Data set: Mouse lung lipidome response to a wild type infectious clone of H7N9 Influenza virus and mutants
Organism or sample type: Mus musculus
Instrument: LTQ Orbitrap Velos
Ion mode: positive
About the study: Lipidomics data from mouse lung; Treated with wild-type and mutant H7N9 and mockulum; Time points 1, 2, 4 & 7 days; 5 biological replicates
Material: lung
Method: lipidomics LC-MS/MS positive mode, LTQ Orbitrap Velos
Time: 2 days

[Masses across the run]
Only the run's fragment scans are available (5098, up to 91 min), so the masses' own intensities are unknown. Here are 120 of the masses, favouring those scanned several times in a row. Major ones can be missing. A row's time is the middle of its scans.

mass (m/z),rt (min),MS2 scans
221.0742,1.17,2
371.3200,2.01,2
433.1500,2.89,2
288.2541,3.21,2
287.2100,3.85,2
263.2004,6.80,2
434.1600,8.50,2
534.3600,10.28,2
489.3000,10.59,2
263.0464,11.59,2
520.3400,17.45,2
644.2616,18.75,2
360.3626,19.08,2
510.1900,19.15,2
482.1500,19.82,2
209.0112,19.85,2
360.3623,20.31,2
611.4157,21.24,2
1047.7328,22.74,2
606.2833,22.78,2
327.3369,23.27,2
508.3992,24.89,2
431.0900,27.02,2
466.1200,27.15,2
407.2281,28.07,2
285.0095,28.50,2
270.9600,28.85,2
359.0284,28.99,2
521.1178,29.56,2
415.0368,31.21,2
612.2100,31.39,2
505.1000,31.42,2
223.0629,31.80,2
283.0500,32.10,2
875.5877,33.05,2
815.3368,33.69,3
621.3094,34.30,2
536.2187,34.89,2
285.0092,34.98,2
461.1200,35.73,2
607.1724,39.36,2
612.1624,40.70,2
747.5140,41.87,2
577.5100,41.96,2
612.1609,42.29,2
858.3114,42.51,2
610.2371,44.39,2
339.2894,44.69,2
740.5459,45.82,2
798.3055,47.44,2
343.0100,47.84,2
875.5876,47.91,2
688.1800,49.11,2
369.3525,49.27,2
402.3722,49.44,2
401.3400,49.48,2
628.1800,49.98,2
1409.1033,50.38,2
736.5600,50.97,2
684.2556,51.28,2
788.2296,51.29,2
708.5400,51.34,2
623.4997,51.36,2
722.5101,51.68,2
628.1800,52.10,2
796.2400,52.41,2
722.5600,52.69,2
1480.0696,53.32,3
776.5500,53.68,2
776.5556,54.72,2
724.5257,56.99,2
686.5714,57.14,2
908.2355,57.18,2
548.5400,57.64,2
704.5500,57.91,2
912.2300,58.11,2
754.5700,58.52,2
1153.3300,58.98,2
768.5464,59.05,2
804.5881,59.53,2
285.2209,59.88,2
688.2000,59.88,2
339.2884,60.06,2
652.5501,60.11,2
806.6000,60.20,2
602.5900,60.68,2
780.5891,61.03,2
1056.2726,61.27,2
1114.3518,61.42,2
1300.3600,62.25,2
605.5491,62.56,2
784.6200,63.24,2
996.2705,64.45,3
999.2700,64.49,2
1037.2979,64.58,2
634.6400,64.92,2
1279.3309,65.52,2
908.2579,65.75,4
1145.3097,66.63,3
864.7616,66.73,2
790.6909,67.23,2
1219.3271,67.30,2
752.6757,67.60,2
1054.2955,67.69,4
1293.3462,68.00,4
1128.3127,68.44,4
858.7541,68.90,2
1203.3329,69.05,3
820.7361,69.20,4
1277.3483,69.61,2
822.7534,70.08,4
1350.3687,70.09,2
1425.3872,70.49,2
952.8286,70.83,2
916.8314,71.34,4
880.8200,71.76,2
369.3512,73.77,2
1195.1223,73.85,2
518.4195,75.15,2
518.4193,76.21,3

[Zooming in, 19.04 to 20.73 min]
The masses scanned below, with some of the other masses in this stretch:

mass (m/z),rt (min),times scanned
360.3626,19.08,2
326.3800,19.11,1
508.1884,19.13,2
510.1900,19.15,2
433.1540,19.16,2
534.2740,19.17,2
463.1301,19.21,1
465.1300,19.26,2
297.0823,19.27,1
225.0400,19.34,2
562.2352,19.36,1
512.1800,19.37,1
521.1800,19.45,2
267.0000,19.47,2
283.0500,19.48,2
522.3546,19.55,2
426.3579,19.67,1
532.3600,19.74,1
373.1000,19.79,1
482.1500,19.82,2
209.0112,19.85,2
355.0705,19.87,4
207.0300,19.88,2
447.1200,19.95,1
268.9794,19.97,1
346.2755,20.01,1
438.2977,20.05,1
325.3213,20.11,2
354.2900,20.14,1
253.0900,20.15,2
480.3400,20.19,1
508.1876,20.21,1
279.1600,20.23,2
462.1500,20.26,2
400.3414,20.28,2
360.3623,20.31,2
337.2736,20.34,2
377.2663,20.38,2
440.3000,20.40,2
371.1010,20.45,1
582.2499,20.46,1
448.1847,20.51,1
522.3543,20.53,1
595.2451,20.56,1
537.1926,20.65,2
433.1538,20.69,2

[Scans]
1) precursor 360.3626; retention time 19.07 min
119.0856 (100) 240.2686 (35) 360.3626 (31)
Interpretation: C25H46N+; most likely C25H46N as [M]+. No structure assigned. Likely class: Benzene and substituted derivatives.
Candidates for C25H46N [M]+, with the chance of each: (4-ethylphenyl)methyl-dimethyl-tetradecylazanium, CCCCCCCCCCCCCC[N+](C)(C)Cc1ccc(CC)cc1 0.51 | not listed 0.49
Peak assignments: 119.0856 = C9H11+ | 240.2686 = C16H34N+ | 360.3626 = precursor

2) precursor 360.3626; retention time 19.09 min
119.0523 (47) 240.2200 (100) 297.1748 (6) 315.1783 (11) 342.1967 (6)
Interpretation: The ion is C25H46N+. A better scan would help confirm this. Some main peaks are unassigned, so the spectrum may be mixed.

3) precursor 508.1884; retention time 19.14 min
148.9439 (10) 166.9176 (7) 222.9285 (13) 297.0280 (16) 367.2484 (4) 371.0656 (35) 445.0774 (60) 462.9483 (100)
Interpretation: Likely siloxane background ion. A better scan would help confirm this.

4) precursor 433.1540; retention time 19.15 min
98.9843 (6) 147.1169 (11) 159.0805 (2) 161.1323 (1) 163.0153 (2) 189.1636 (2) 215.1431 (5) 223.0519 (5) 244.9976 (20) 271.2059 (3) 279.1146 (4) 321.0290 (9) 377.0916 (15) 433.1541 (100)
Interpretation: Precursor loses C4H8 to 377.0916. Low-mass fragments fit 161.1323 C12H17+, 147.1169 C11H15+.

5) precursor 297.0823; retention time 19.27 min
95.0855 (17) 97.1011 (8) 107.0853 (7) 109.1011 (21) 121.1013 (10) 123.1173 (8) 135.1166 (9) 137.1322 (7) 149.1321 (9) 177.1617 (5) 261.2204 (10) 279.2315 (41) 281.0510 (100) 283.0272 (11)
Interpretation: Likely siloxane background ion.

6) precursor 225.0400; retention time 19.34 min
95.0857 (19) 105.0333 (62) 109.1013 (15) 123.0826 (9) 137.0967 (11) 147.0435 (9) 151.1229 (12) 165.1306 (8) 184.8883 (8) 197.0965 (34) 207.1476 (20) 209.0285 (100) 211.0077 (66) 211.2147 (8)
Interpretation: Unassigned.

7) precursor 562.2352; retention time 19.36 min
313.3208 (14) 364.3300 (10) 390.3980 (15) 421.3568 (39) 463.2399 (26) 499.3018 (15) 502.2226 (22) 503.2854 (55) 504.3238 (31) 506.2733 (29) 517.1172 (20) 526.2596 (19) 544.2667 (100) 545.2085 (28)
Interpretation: Precursor loses NH3 to 545.2085, HCl to 526.2596.

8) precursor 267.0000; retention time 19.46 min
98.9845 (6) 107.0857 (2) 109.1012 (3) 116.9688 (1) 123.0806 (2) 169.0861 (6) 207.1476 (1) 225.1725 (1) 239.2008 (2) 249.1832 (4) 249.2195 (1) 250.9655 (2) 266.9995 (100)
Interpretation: Likely inorganic or metal-containing ion. A better scan would help confirm this.

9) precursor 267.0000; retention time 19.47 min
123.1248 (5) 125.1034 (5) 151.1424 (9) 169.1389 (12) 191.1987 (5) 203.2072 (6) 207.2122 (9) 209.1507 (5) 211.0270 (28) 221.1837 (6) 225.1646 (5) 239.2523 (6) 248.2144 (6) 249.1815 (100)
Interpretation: Likely inorganic or metal-containing ion. A better scan would help confirm this.

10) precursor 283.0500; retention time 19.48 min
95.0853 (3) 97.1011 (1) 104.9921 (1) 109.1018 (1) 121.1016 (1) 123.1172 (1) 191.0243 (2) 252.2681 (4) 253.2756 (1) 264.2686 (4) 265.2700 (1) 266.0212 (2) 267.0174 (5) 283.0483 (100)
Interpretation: Low-mass fragments fit 97.1011 C7H13+.

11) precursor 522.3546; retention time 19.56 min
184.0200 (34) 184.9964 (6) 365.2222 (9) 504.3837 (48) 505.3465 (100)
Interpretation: The ion is C26H53NO7P+. A better scan would help confirm this. Some main peaks are unassigned, so the spectrum may be mixed.

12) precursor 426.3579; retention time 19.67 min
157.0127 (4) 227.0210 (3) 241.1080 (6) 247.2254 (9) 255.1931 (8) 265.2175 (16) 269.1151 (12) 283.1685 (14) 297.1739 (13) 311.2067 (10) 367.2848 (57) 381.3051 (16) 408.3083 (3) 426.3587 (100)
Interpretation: Ion formula probably C25H48NO4+.

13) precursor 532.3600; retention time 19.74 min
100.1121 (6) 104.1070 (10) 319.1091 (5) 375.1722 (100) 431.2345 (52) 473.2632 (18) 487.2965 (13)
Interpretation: Low-mass fragments fit 104.1070 C5H14NO+, 100.1121 C6H14N+.

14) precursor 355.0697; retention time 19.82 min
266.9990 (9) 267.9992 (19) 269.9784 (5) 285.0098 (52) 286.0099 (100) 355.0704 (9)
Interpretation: Likely siloxane background ion. A better scan would help confirm this.

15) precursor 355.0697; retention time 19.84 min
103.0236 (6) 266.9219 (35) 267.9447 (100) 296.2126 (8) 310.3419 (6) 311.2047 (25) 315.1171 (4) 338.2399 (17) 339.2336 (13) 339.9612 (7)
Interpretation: Likely siloxane background ion. A better scan would help confirm this.

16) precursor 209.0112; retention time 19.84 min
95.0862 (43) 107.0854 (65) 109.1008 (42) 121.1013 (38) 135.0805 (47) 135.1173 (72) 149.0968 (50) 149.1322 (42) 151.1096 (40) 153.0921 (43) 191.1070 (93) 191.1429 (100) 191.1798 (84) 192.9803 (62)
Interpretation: No confident match or formula.

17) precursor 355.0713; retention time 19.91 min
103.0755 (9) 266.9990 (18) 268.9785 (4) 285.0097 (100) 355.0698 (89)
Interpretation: Likely siloxane background ion.

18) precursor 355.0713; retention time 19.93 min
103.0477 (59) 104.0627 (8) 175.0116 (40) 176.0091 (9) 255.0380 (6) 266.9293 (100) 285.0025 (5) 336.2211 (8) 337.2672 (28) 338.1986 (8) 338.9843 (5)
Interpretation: Likely siloxane background ion. A better scan would help confirm this.

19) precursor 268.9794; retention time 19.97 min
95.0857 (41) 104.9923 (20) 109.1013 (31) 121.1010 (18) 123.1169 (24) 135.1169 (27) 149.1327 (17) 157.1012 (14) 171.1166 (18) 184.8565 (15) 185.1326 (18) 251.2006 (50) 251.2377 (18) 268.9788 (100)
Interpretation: Not annotated.

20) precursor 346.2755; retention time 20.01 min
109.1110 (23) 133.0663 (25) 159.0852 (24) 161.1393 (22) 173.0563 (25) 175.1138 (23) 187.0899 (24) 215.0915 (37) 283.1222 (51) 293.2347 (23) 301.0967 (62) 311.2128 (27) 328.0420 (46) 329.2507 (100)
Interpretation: Precursor loses NH3 to 329.2507.

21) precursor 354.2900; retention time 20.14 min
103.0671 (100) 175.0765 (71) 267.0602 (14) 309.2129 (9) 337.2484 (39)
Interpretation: Likely siloxane background ion. A better scan would help confirm this.

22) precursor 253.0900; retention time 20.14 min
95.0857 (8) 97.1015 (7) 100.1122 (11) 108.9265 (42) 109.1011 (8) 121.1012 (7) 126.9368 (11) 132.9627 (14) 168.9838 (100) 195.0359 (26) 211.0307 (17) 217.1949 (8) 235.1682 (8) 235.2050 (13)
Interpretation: Low-mass fragments fit 121.1012 C9H13+, 109.1011 C8H13+, 97.1015 C7H13+, 95.0857 C7H11+.

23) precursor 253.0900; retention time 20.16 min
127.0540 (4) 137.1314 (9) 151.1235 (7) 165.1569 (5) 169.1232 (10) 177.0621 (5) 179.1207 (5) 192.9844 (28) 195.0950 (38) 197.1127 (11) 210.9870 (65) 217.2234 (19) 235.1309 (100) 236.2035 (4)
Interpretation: No confident match or formula.

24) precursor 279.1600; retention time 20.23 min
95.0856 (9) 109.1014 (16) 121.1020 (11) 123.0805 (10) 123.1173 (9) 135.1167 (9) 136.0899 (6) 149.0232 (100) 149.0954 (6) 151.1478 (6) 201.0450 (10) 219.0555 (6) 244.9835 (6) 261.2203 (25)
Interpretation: C16H23O4+; most likely C16H22O4 as [M+H]+. No structure assigned. Likely class: Benzene and substituted derivatives.
Peak assignments: 95.0856 = C7H11+ | 109.1014 = C8H13+ | 121.1020 = C9H13+ | 123.0805 = C8H11O+ | 123.1173 = C9H15+ | 135.1167 = C10H15+ | 149.0232 = C8H5O3+ | 149.0954 = C10H13O+ | 151.1478 = C11H19+

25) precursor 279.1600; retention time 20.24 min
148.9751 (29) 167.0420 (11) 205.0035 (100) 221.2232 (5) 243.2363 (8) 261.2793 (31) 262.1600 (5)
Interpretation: The ion is C16H23O4+. A better scan would help confirm this. Some main peaks are unassigned, so the spectrum may be mixed.

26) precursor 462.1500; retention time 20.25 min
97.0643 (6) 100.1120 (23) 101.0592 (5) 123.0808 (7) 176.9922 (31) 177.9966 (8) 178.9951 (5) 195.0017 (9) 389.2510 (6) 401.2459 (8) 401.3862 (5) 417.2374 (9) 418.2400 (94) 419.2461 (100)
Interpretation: Low-mass fragments fit 123.0808 C8H11O+, 100.1120 C6H14N+.

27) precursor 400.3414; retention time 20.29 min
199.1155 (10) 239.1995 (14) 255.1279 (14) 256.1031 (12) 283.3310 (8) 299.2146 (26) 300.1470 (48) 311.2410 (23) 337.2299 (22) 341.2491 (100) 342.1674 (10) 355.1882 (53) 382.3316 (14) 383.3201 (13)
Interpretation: The ion is C23H46NO4+. Some main peaks are unassigned, so the spectrum may be mixed.

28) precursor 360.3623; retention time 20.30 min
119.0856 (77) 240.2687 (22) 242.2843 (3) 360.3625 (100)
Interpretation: The ion is C25H46N+. Likely class: Benzene and substituted derivatives.
Peak assignments: 119.0856 = C9H11+ | 240.2687 = C16H34N+ | 242.2843 = C16H36N+ | 360.3625 = precursor

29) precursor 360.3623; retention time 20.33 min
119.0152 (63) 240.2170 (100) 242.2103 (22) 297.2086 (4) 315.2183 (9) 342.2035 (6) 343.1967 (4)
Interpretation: The ion is C25H46N+. A better scan would help confirm this.

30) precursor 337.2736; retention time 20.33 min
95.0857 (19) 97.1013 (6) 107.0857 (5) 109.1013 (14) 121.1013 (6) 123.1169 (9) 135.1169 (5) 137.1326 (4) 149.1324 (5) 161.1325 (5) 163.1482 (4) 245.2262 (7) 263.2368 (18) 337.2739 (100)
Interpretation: Likely the lipid MG 18:2 (C21H38O4, [M+H-H2O]+).
Peak assignments: 95.0857 = C7H11+ | 97.1013 = C7H13+ | 107.0857 = C8H11+ | 109.1013 = C8H13+ | 121.1013 = C9H13+ | 123.1169 = C9H15+ | 135.1169 = C10H15+ | 137.1326 = C10H17+ | 149.1324 = C11H17+ | 161.1325 = C12H17+ | 163.1482 = C12H19+ | 245.2262 = C18H29+ (C3H8O3 lost) | 263.2368 = C18H31O+ (C3H6O2 lost) | 337.2739 = precursor

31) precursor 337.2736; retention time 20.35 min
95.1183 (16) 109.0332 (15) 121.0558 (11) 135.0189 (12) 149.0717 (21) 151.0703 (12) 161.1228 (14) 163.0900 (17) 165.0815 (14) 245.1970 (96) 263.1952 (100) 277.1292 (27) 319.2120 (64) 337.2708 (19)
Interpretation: The ion is C21H37O3+. A better scan would help confirm this. Some main peaks are unassigned, so the spectrum may be mixed.

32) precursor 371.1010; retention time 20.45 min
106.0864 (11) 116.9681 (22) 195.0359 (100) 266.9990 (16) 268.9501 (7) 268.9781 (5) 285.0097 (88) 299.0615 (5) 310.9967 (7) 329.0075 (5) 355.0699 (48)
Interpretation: Likely siloxane background ion.

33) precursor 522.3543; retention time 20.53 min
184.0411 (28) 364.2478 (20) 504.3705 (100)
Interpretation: Ion formula probably C26H53NO7P+. A better scan would help confirm this. Some main peaks are unassigned, so the spectrum may be mixed.

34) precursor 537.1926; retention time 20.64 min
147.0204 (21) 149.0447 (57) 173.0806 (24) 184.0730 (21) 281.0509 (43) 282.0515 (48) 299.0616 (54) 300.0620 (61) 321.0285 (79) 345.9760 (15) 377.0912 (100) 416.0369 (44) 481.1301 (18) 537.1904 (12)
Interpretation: Precursor loses C4H8 to 481.1301.

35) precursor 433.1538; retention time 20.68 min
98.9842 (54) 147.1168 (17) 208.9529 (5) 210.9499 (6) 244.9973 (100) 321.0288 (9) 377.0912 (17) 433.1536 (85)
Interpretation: Precursor loses C4H8 to 377.0912. Low-mass fragments fit 147.1168 C11H15+.

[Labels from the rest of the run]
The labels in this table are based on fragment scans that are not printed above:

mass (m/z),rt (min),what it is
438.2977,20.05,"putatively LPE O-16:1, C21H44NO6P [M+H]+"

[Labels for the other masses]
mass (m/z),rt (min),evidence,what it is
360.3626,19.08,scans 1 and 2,probably C25H46N [M]+
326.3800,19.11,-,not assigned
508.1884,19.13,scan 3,probably a siloxane background ion
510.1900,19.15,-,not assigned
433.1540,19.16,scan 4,not assigned
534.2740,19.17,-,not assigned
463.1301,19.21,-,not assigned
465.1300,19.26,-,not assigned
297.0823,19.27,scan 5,probably a siloxane background ion
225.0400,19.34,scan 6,not assigned
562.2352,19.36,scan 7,not assigned
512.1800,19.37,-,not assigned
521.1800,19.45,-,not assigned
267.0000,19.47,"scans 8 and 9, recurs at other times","probably an inorganic or metal-containing ion (perhaps background, or a peak's tail)"
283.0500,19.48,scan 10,not assigned
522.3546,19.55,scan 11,probably C26H53NO7P+ (the spectrum may be mixed)
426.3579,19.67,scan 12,tentatively C25H48NO4+
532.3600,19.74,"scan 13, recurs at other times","not assigned (perhaps background, or a peak's tail)"
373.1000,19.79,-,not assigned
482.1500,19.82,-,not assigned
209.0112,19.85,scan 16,not assigned
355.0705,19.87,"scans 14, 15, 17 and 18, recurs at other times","probably a siloxane background ion (perhaps background, or a peak's tail)"
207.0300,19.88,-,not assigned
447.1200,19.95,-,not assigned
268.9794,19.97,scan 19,not assigned
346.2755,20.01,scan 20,not assigned
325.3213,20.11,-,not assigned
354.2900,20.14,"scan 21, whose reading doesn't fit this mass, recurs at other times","not assigned (perhaps background, or a peak's tail)"
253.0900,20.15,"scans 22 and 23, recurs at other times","not assigned (perhaps background, or a peak's tail)"
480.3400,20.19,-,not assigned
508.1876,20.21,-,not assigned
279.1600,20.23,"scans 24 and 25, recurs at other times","probably C16H22O4 [M+H]+ (perhaps background, or a peak's tail)"
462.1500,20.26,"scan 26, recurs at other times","not assigned (perhaps background, or a peak's tail)"
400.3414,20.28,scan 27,probably C23H46NO4+ (the spectrum may be mixed)
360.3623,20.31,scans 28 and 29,C25H46N+
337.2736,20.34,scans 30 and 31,"likely MG 18:2, C21H38O4 [M+H-H2O]+"
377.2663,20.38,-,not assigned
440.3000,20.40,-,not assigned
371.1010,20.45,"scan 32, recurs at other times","probably a siloxane background ion (perhaps background, or a peak's tail)"
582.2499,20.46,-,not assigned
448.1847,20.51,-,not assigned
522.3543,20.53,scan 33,tentatively C26H53NO7P+ (the spectrum may be mixed)
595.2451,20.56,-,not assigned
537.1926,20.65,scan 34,not assigned
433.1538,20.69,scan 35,not assigned